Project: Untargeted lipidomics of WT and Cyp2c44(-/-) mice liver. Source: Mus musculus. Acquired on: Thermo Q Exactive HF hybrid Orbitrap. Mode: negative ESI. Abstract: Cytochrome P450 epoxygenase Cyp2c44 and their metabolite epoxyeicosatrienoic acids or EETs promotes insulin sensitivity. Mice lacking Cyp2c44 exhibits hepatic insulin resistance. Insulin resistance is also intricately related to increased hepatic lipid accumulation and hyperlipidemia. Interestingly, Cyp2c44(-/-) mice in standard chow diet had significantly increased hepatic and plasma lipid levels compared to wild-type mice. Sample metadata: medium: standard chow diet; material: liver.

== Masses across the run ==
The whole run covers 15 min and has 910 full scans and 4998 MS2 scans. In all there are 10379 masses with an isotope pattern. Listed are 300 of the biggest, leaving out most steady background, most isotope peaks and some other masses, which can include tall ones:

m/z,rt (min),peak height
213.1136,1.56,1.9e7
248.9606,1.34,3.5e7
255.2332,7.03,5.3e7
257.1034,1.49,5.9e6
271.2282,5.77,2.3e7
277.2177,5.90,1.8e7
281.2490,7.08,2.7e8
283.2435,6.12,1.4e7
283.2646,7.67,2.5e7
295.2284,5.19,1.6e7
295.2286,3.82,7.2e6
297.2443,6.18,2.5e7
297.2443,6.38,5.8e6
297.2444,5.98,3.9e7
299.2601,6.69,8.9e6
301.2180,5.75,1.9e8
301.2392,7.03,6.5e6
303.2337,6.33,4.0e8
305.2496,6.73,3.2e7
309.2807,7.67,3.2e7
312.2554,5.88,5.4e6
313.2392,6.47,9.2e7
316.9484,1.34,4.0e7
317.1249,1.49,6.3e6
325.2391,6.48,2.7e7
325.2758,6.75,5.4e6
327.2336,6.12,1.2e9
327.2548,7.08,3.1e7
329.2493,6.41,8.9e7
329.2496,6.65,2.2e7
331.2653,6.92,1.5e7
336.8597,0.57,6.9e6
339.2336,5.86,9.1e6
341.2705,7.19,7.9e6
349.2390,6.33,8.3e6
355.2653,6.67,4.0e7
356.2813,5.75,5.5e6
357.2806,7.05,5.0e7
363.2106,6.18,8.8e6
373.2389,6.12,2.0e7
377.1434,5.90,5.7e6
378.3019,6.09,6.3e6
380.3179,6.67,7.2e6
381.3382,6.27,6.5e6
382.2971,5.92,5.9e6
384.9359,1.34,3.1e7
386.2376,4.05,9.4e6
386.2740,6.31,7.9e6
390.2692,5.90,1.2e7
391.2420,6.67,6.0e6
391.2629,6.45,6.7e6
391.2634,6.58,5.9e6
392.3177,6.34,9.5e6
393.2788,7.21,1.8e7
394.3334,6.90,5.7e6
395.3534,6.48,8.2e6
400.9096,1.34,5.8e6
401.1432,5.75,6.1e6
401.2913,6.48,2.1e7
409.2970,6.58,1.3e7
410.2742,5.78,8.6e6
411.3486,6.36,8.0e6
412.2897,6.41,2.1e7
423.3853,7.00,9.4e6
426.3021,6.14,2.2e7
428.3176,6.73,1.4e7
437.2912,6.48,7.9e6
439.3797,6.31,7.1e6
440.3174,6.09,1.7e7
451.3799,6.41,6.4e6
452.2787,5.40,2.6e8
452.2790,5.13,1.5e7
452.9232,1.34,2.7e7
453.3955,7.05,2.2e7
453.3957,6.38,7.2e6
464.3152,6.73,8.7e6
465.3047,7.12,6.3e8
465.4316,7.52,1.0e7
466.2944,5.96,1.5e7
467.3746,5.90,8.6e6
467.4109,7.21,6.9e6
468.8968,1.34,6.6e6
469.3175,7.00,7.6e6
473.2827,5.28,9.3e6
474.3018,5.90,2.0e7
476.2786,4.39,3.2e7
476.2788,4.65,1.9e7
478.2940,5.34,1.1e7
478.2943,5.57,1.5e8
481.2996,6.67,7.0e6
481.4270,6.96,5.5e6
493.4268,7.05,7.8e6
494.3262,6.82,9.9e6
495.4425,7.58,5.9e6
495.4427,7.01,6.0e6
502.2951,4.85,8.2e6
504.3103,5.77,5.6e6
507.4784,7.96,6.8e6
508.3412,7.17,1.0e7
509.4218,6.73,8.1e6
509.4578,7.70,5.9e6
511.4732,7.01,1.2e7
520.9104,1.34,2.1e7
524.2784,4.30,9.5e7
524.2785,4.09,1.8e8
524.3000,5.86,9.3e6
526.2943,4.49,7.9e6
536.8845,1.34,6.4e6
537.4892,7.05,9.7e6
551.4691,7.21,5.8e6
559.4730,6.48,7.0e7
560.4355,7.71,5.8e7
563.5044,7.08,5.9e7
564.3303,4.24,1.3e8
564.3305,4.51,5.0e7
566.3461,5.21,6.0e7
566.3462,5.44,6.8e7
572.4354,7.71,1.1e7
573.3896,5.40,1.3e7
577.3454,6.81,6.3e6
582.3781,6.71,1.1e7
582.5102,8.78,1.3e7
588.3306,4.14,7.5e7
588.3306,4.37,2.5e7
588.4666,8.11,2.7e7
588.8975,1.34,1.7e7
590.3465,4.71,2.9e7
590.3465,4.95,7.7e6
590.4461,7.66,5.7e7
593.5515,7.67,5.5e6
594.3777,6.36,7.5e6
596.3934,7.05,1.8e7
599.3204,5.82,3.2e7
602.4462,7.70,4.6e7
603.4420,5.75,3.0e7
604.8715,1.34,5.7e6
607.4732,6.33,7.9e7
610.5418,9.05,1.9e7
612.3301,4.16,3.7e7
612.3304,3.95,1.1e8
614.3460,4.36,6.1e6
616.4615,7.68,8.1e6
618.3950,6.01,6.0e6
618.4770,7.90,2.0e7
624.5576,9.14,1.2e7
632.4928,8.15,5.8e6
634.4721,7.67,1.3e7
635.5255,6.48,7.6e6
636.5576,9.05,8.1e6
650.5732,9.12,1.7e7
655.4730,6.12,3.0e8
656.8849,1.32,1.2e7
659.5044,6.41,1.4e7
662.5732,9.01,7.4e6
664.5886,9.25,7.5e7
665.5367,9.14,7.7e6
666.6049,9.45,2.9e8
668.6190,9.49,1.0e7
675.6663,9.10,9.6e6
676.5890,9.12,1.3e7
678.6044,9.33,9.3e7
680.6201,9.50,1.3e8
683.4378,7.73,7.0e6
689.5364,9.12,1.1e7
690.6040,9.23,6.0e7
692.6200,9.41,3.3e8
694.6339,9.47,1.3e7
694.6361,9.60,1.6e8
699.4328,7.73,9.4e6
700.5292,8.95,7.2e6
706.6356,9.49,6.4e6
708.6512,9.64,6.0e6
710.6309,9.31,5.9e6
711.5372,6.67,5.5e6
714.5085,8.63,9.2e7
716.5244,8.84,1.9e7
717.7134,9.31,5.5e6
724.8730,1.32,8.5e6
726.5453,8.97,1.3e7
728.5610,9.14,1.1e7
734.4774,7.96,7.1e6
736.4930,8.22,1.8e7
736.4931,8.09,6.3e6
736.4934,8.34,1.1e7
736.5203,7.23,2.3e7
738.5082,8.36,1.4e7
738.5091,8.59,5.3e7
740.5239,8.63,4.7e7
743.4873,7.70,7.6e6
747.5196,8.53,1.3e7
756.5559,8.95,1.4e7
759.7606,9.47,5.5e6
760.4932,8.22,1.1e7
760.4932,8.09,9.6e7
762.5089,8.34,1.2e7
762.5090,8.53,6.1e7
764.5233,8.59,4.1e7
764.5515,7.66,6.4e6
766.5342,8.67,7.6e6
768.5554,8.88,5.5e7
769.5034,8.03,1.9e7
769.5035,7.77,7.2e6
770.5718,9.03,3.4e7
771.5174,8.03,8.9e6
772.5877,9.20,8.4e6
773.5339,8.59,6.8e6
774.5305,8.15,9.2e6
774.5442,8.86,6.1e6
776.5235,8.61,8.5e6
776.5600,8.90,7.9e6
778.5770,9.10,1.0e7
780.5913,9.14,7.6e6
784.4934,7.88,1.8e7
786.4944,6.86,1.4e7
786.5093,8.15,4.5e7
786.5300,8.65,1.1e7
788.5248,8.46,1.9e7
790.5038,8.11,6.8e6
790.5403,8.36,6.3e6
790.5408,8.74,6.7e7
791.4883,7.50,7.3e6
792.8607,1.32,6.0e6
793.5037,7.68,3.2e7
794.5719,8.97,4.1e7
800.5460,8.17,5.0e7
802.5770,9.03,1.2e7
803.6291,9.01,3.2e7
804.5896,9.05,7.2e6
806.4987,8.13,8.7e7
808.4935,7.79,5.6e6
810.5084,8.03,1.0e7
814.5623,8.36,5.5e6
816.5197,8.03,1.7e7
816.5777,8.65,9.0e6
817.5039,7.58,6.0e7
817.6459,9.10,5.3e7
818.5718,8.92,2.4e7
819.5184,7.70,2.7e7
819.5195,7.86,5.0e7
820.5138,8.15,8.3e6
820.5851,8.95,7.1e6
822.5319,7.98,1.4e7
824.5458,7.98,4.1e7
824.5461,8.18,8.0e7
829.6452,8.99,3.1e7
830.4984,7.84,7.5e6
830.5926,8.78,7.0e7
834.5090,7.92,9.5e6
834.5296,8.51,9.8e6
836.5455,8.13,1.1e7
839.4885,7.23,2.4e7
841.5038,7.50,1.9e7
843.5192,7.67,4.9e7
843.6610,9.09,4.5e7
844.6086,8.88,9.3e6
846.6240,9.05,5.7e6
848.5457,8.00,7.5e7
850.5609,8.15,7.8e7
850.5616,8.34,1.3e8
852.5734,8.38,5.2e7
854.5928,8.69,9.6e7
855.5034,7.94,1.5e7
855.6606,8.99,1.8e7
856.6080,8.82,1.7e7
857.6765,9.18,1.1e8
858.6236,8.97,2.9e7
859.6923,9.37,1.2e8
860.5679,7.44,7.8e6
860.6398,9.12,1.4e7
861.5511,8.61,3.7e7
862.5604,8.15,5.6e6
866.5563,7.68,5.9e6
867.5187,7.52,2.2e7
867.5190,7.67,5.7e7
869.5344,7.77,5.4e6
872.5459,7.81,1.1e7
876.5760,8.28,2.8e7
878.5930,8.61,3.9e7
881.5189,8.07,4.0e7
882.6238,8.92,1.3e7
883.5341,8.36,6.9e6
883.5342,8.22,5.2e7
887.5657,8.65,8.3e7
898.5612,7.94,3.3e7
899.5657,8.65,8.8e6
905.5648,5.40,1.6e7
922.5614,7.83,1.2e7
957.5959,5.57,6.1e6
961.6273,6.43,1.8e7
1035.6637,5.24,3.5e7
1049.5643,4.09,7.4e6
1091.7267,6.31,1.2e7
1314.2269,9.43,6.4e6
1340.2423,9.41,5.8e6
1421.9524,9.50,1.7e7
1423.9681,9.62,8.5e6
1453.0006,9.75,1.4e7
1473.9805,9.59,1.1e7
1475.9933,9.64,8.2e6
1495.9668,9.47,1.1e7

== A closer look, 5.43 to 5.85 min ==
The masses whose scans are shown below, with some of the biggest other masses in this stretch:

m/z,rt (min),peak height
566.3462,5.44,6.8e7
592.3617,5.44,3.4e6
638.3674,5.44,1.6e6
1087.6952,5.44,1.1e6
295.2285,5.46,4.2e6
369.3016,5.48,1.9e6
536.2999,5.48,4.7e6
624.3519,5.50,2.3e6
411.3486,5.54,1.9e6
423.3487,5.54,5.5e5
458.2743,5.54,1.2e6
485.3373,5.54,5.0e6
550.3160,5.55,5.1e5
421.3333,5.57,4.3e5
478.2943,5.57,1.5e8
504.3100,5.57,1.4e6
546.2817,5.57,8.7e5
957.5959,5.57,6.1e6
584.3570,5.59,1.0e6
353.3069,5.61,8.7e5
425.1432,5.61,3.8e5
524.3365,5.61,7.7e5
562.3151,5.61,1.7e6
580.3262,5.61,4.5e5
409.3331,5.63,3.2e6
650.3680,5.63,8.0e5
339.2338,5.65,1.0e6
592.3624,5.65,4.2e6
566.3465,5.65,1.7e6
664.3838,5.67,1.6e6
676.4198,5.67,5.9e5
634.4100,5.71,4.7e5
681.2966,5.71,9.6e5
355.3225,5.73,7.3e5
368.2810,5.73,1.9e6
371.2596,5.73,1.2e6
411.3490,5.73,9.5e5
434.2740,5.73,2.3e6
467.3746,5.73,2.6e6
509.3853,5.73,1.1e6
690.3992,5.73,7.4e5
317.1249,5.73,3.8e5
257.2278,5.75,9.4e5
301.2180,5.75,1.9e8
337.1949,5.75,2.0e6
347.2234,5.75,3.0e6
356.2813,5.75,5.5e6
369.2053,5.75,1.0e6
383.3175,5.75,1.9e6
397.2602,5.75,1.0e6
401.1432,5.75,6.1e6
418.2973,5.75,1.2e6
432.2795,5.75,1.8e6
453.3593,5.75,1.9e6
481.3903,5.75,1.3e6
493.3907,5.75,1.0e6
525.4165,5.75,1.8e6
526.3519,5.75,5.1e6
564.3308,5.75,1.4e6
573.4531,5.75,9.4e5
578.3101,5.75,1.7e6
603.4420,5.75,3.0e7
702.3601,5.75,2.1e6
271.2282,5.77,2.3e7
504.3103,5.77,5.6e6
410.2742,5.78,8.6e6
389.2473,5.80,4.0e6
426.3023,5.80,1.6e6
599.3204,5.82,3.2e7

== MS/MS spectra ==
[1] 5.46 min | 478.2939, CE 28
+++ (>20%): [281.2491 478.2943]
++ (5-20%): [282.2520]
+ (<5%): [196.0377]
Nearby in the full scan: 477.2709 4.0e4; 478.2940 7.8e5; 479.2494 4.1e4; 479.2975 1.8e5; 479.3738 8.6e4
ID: [M-H]- of LPE 18:1, C23H46NO7P (rule-based lipid annotation).
Fragment ions:
  281.2491: C18H33O2-
  478.2943: C23H45NO7P- (precursor)

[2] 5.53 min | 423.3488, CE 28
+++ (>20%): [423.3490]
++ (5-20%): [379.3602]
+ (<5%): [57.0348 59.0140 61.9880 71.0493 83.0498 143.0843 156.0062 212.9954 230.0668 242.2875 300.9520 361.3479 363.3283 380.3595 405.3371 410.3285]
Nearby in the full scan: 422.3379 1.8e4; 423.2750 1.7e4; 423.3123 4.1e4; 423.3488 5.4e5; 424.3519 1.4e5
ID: C26H47O4-; most likely C26H48O4 as [M-H]-. No structure assigned. Likely class: Fatty Acyls.
Fragment ions:
  57.0348: C3H5O-
  59.0140: C2H3O2-
  83.0498: C5H7O-
  361.3479: C25H45O- loss of CH2O3
  363.3283: C24H43O2- loss of C2H4O2
  379.3602: C25H47O2- loss of CO2
  405.3371: C26H45O3- loss of H2O
  423.3490: C26H47O4- (precursor)

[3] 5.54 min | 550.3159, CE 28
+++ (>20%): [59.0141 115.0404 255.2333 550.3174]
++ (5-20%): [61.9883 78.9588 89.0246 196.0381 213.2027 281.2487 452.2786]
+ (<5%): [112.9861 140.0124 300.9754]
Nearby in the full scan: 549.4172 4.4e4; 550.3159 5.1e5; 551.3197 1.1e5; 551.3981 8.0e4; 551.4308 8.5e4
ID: The ion is C26H49NO9P-. Likely class: Glycerophospholipids.
Fragment ions:
  59.0141: C2H3O2-
  78.9588: O3P-
  89.0246: C3H5O3-
  115.0404: C5H7O3-
  196.0381: C5H11NO5P-
  255.2333: C16H31O2-
  281.2487: C18H33O2-
  452.2786: C21H43NO7P- loss of C5H6O2
  550.3174: C26H49NO9P- (precursor)

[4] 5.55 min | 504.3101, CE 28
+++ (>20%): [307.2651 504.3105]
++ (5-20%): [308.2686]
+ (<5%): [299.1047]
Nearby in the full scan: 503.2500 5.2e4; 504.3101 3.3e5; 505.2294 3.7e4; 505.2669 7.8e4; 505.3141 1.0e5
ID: [M-H]- of LPE 20:2, C25H48NO7P (rule-based lipid annotation). Double-bond position and branching are not determined.
Fragment ions:
  307.2651: C20H35O2-
  504.3105: C25H47NO7P- (precursor)

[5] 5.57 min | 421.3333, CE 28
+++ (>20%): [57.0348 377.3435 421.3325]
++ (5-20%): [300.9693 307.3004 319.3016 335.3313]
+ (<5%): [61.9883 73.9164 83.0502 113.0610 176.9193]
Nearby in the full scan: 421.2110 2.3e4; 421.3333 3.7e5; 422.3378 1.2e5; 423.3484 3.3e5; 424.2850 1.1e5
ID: C26H45O4-; most likely C26H46O4 as [M-H]-. No structure assigned.
Fragment ions:
  57.0348: C3H5O-
  83.0502: C5H7O-
  307.3004: C21H39O-
  319.3016: C22H39O-
  335.3313: C23H43O- loss of C3H2O3
  377.3435: C25H45O2- loss of CO2
  421.3325: C26H45O4- (precursor)

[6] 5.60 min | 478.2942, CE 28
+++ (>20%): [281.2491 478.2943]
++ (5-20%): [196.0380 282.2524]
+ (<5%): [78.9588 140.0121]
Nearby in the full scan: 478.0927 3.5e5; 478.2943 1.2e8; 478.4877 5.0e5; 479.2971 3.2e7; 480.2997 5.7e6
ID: Level 3: LPE 18:1 | C23H46NO7P | [M-H]-.
Fragment ions:
  196.0380: C5H11NO5P-
  281.2491: C18H33O2-
  478.2943: C23H45NO7P- (precursor)

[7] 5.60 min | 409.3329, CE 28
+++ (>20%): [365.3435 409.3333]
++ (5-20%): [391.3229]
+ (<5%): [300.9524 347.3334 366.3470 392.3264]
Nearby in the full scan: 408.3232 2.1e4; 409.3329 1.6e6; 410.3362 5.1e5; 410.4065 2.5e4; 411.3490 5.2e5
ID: C25H45O4-; most likely C25H46O4 as [M-H]-. No structure assigned.
Fragment ions:
  347.3334: C24H43O- loss of CH2O3
  365.3435: C24H45O2- loss of CO2
  391.3229: C25H43O3- loss of H2O
  409.3333: C25H45O4- (precursor)

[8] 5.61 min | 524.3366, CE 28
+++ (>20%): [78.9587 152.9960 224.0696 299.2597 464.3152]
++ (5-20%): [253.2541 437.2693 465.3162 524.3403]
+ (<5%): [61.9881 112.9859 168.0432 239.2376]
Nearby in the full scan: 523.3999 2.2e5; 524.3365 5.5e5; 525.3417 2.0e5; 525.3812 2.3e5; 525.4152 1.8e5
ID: The ion is C25H51NO8P-. Likely class: Glycerophospholipids.
Fragment ions:
  78.9587: O3P-
  152.9960: C3H6O5P-
  224.0696: C7H15NO5P-
  239.2376: C16H31O-
  253.2541: C17H33O-
  299.2597: C18H35O3-
  437.2693: C21H42O7P- loss of C4H9NO
  464.3152: C23H47NO6P- loss of C2H4O2
  524.3403: C25H51NO8P- (precursor)

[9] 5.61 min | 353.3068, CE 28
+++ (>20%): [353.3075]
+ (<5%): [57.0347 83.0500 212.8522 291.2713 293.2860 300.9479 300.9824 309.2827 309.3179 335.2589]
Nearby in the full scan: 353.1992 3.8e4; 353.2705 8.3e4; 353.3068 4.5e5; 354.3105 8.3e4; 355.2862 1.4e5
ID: Mass differences fit CO2 to 309.3179, C2H4O2 to 293.2860. Low-mass fragments fit 83.0500 C5H7O-, 57.0347 C3H5O-. Formula: undetermined. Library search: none.

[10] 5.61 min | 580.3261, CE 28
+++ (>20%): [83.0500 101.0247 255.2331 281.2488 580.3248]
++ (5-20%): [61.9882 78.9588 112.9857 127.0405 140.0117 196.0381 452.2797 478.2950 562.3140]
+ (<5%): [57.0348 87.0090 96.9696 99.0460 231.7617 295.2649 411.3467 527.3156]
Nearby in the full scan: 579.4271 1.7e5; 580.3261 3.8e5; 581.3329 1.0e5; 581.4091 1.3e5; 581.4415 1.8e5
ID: The ion is C27H51NO10P-. Likely class: Glycerophospholipids.
Fragment ions:
  57.0348: C3H5O-
  78.9588: O3P-
  83.0500: C5H7O-
  99.0460: C5H7O2-
  101.0247: C4H5O3-
  127.0405: C6H7O3-
  140.0117: C2H7NO4P-
  196.0381: C5H11NO5P-
  255.2331: C16H31O2-
  281.2488: C18H33O2-
  295.2649: C19H35O2-
  452.2797: C21H43NO7P-
  478.2950: C23H45NO7P-
  562.3140: C27H49NO9P- loss of H2O
  580.3248: C27H51NO10P- (precursor)

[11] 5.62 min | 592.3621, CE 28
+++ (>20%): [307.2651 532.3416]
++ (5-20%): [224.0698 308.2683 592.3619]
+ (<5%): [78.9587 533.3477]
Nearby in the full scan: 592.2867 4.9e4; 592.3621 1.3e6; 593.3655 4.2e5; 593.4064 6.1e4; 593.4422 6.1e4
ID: LPC 20:2, C28H54NO7P, [M+HCOO]-; lysophosphatidylcholine by its class-specific fragments.
Fragment ions:
  224.0698: C7H15NO5P-
  307.2651: C20H35O2-
  532.3416: C27H51NO7P- loss of C2H4O2
  592.3619: C29H55NO9P- (precursor)

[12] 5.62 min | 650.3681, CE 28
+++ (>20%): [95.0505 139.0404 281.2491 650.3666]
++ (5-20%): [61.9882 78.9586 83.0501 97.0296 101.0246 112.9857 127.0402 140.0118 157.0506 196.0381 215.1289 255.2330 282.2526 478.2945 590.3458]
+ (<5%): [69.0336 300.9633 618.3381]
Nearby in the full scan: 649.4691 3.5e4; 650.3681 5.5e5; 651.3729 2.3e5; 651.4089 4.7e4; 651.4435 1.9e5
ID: The ion is C31H57NO11P-. Likely class: Glycerophospholipids.
Fragment ions:
  78.9586: O3P-
  83.0501: C5H7O-
  95.0505: C6H7O-
  97.0296: C5H5O2-
  101.0246: C4H5O3-
  127.0402: C6H7O3-
  139.0404: C7H7O3-
  140.0118: C2H7NO4P-
  157.0506: C7H9O4-
  196.0381: C5H11NO5P-
  215.1289: C11H19O4-
  255.2330: C16H31O2-
  281.2491: C18H33O2-
  478.2945: C23H45NO7P-
  590.3458: C29H53NO9P- loss of C2H4O2
  650.3666: C31H57NO11P- (precursor)

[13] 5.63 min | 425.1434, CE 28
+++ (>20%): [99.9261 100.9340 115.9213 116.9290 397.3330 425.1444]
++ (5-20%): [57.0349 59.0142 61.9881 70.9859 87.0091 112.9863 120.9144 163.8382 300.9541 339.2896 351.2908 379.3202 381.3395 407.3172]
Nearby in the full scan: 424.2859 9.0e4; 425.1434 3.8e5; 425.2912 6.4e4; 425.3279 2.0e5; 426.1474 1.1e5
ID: Low-mass fragments fit 87.0091 C3H3O3-, 59.0142 C2H3O2-, 57.0349 C3H5O-. Formula: undetermined. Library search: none.

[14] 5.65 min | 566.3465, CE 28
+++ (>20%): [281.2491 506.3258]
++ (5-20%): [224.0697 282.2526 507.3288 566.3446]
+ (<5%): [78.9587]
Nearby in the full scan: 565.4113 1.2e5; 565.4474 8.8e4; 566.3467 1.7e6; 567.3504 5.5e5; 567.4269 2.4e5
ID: Level 3: LPC 18:1 | C26H52NO7P | [M+HCOO]-.
Fragment ions:
  224.0697: C7H15NO5P-
  281.2491: C18H33O2-
  506.3258: C25H49NO7P- loss of C2H4O2
  566.3446: C27H53NO9P- (precursor)

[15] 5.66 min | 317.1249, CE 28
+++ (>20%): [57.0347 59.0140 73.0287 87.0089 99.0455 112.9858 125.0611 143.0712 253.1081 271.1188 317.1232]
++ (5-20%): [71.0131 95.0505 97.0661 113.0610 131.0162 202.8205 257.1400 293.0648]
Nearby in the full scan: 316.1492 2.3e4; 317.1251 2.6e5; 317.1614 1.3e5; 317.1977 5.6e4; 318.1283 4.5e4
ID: The ion is C14H21O8-.
Fragment ions:
  57.0347: C3H5O-
  59.0140: C2H3O2-
  71.0131: C3H3O2-
  73.0287: C3H5O2-
  87.0089: C3H3O3-
  95.0505: C6H7O-
  97.0661: C6H9O-
  99.0455: C5H7O2-
  113.0610: C6H9O2-
  125.0611: C7H9O2-
  143.0712: C7H11O3-
  253.1081: C13H17O5- loss of CH2O2 + H2O
  271.1188: C13H19O6- loss of CH2O2
  317.1232: C14H21O8- (precursor)

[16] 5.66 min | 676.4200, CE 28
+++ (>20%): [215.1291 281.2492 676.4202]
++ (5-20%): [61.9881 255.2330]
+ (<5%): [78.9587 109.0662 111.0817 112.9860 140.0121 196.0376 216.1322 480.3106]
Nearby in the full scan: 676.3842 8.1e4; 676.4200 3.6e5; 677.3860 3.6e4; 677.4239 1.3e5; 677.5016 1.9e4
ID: Tentative composition C34H63NO10P-.
Fragment ions:
  78.9587: O3P-
  140.0121: C2H7NO4P-
  215.1291: C11H19O4-
  255.2330: C16H31O2-
  281.2492: C18H33O2-
  676.4202: C34H63NO10P- (precursor)

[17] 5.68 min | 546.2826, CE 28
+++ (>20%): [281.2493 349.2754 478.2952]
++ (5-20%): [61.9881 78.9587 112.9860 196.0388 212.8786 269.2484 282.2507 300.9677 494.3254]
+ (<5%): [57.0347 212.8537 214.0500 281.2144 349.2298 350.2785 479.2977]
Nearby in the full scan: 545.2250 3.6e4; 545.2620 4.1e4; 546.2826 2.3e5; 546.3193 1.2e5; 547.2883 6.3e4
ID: This mass peaks at the same time as that of scan 1, and together they fit one molecule, C23H46NO7P, as [M-H]- there and [M-H+HCOONa]- here. So this ion is probably C24H46NNaO9P-.
Fragment ions:
  78.9587: O3P-
  112.9860: C2H2NaO4-
  269.2484: C17H33O2-
  281.2493: C18H33O2-
  349.2754: C22H37O3-
  478.2952: C23H45NO7P- loss of CHNaO2

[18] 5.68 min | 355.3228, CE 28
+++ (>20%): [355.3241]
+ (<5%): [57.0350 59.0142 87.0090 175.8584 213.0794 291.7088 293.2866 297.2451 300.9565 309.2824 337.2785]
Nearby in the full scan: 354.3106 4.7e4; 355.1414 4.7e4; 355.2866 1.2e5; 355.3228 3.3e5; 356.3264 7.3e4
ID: Tentative composition C22H43O3-.

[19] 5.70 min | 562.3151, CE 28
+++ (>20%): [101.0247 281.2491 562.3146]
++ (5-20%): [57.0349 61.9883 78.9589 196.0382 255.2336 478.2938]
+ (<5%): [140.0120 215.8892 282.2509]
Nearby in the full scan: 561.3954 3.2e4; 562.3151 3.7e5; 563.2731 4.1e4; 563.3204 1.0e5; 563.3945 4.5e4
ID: The ion is C27H49NO9P-. Likely class: Glycerophospholipids.
Fragment ions:
  57.0349: C3H5O-
  78.9589: O3P-
  101.0247: C4H5O3-
  140.0120: C2H7NO4P-
  196.0382: C5H11NO5P-
  255.2336: C16H31O2-
  281.2491: C18H33O2-
  478.2938: C23H45NO7P- loss of C4H4O2
  562.3146: C27H49NO9P- (precursor)

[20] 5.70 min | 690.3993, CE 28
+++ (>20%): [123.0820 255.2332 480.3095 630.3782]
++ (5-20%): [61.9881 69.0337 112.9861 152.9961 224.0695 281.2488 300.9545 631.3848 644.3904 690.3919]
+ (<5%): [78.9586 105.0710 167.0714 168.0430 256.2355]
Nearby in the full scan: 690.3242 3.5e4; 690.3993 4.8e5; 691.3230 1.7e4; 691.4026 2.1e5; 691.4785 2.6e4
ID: The ion is C34H61NO11P-. Likely class: Glycerophospholipids.
Fragment ions:
  123.0820: C8H11O-
  152.9961: C3H6O5P-
  167.0714: C9H11O3-
  168.0430: C4H11NO4P-
  224.0695: C7H15NO5P-
  255.2332: C16H31O2-
  281.2488: C18H33O2-
  480.3095: C23H47NO7P-
  630.3782: C32H57NO9P- loss of C2H4O2
  690.3919: C34H61NO11P- (precursor)

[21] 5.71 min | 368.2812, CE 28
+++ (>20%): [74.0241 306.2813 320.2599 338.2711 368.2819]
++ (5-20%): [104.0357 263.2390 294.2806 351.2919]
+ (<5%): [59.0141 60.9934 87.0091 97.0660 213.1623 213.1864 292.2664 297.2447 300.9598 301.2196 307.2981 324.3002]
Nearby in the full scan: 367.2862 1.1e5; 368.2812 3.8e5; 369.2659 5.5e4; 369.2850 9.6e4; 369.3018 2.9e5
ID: C21H38NO4-; most likely C21H39NO4 as [M-H]-. No structure assigned. Likely class: Carboxylic acids and derivatives.
Fragment ions:
  59.0141: C2H3O2-
  60.9934: CHO3-
  74.0241: C2H4NO2-
  97.0660: C6H9O-
  104.0357: C3H6NO3-
  213.1864: C13H25O2-
  263.2390: C18H31O-
  294.2806: C19H36NO- loss of C2H2O3
  297.2447: C18H33O3- loss of C3H5NO
  306.2813: C20H36NO- loss of CH2O3
  320.2599: C20H34NO2- loss of CH4O2
  338.2711: C20H36NO3- loss of CH2O
  368.2819: C21H38NO4- (precursor)

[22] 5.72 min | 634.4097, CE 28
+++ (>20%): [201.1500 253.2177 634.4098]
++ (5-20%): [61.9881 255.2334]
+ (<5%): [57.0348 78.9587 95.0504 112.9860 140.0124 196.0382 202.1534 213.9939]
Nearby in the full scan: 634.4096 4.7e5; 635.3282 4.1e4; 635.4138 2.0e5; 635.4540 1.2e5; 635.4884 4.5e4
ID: C32H61NO9P-; most likely C32H62NO9P as [M-H]-. No structure assigned. Likely class: Glycerophospholipids.
Fragment ions:
  201.1500: C11H21O3-
  253.2177: C16H29O2-
  255.2334: C16H31O2-
  634.4098: C32H61NO9P- (precursor)

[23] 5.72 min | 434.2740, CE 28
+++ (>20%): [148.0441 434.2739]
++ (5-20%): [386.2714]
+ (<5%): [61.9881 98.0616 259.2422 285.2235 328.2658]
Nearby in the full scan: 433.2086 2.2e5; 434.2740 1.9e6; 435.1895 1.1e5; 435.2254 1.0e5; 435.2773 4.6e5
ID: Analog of Met-CDCA (CSCCC(NC(=O)CCC(C)C1CCC2C3C(O)CC4CC(O)CCC4(C)C3CCC12C)C(=O)O); mass difference -88.0524, -C4H8O2. So [M-H]- of C25H41NO3S. The scaffold is a hypothesis.
Fragment ions:
  148.0441: C5H10NO2S-
  285.2235: C20H29O-
  328.2658: C22H34NO-
  386.2714: C24H36NO3- loss of CH4S
  434.2739: C25H40NO3S- (precursor)

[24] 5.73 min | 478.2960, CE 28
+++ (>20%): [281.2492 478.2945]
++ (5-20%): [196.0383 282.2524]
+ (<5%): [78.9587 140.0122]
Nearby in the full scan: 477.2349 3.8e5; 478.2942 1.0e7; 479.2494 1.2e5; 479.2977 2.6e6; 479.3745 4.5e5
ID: [M-H]- of LPE 18:1, C23H46NO7P (rule-based lipid annotation).
Fragment ions:
  78.9587: O3P-
  196.0383: C5H11NO5P-
  281.2492: C18H33O2-
  478.2945: C23H45NO7P- (precursor)

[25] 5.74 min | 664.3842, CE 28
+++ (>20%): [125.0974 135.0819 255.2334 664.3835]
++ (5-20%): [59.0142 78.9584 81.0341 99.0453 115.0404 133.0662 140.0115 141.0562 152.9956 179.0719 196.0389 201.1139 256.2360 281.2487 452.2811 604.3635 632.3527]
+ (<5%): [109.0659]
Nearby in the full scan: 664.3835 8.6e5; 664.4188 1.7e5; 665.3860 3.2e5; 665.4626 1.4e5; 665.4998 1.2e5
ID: The ion is C32H59NO11P-. Likely class: Glycerophospholipids.
Fragment ions:
  59.0142: C2H3O2-
  78.9584: O3P-
  81.0341: C5H5O-
  99.0453: C5H7O2-
  109.0659: C7H9O-
  115.0404: C5H7O3-
  125.0974: C8H13O-
  133.0662: C9H9O-
  135.0819: C9H11O-
  140.0115: C2H7NO4P-
  141.0562: C7H9O3-
  152.9956: C3H6O5P-
  179.0719: C10H11O3-
  196.0389: C5H11NO5P-
  201.1139: C10H17O4-
  255.2334: C16H31O2-
  281.2487: C18H33O2-
  604.3635: C30H55NO9P- loss of C2H4O2
  664.3835: C32H59NO11P- (precursor)

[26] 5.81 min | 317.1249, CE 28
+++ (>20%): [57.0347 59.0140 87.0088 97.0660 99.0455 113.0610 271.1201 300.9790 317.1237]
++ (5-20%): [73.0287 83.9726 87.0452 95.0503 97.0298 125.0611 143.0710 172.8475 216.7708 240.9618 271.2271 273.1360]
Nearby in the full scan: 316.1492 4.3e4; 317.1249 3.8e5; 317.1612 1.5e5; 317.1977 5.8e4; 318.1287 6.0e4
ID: The ion is C14H21O8-.
Fragment ions:
  57.0347: C3H5O-
  59.0140: C2H3O2-
  73.0287: C3H5O2-
  87.0088: C3H3O3-
  87.0452: C4H7O2-
  95.0503: C6H7O-
  97.0298: C5H5O2-
  97.0660: C6H9O-
  99.0455: C5H7O2-
  113.0610: C6H9O2-
  125.0611: C7H9O2-
  143.0710: C7H11O3-
  271.1201: C13H19O6- loss of CH2O2
  317.1237: C14H21O8- (precursor)

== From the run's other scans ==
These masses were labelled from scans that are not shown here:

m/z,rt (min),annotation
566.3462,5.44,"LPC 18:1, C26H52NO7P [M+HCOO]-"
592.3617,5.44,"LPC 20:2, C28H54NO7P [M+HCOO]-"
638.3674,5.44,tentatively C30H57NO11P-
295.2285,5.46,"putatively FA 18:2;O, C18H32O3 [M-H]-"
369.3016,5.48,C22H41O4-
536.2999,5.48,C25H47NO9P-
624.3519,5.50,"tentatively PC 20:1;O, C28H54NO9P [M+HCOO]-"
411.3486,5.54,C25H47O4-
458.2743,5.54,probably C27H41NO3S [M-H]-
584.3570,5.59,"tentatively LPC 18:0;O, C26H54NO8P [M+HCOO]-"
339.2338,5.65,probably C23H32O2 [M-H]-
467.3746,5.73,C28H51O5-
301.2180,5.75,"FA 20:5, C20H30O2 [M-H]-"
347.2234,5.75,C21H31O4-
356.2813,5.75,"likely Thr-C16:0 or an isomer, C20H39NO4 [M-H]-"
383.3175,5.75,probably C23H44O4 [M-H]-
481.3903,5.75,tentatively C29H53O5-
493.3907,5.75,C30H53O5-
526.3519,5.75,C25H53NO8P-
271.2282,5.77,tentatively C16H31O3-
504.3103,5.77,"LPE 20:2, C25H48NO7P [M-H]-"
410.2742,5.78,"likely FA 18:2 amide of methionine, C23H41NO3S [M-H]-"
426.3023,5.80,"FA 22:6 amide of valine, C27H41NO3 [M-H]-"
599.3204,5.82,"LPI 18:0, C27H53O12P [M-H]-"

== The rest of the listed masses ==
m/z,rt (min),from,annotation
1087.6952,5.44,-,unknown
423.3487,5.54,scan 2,probably C26H48O4 [M-H]-
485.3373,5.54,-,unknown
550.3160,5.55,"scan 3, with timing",probably [M+HCOO]- of the molecule that gives 504.3100 (LPE 20:2)
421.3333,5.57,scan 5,probably C26H46O4 [M-H]-
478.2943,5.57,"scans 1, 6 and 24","LPE 18:1, C23H46NO7P [M-H]-"
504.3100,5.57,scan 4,"LPE 20:2, C25H48NO7P [M-H]-"
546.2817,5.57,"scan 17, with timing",probably [M-H+HCOONa]- of the molecule that gives 478.2943 (LPE 18:1)
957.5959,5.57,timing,probably [2M-H]- of the molecule that gives 478.2943 (LPE 18:1)
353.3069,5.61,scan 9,unknown
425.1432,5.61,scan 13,unknown
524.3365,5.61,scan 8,C25H51NO8P-
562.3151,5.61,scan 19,C27H49NO9P-
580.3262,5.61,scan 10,C27H51NO10P-
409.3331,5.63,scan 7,probably C25H46O4 [M-H]-
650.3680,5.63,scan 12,C31H57NO11P-
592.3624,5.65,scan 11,"LPC 20:2, C28H54NO7P [M+HCOO]-"
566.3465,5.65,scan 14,"LPC 18:1, C26H52NO7P [M+HCOO]-"
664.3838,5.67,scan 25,C32H59NO11P-
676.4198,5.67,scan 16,tentatively C34H63NO10P-
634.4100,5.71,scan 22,probably C32H62NO9P [M-H]-
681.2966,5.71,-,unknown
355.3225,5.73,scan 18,tentatively C22H43O3-
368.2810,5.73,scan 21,probably C21H39NO4 [M-H]-
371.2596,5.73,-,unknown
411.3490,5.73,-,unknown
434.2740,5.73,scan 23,probably C25H41NO3S [M-H]-
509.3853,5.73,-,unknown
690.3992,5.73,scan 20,C34H61NO11P-
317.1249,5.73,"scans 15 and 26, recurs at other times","C14H21O8- (perhaps background, or a peak's tail)"
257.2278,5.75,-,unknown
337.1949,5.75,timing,probably [M+Cl]- of the molecule that gives 301.2180 (FA 20:5)
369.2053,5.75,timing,probably [M-H+HCOONa]- of the molecule that gives 301.2180 (FA 20:5)
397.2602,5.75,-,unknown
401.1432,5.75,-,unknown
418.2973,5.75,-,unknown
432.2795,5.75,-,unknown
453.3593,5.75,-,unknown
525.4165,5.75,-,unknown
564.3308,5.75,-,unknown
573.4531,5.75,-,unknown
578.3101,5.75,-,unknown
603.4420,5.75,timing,probably [2M-H]- of the molecule that gives 301.2180 (FA 20:5)
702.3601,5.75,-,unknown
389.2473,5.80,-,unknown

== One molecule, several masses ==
- At 5.57 min, 3 masses probably come from one molecule, LPE 18:1 (C23H46NO7P): 478.2943 [M-H]-, 546.2817 [M-H+HCOONa]- and 957.5959 [2M-H]-.
- At 5.57 min, 2 masses probably come from one molecule, LPE 20:2 (C25H48NO7P): 504.3100 [M-H]- and 550.3160 [M+HCOO]-.
- At 5.75 min, 4 masses probably come from one molecule, FA 20:5 (C20H30O2): 301.2180 [M-H]-, 337.1949 [M+Cl]-, 369.2053 [M-H+HCOONa]- and 603.4420 [2M-H]-.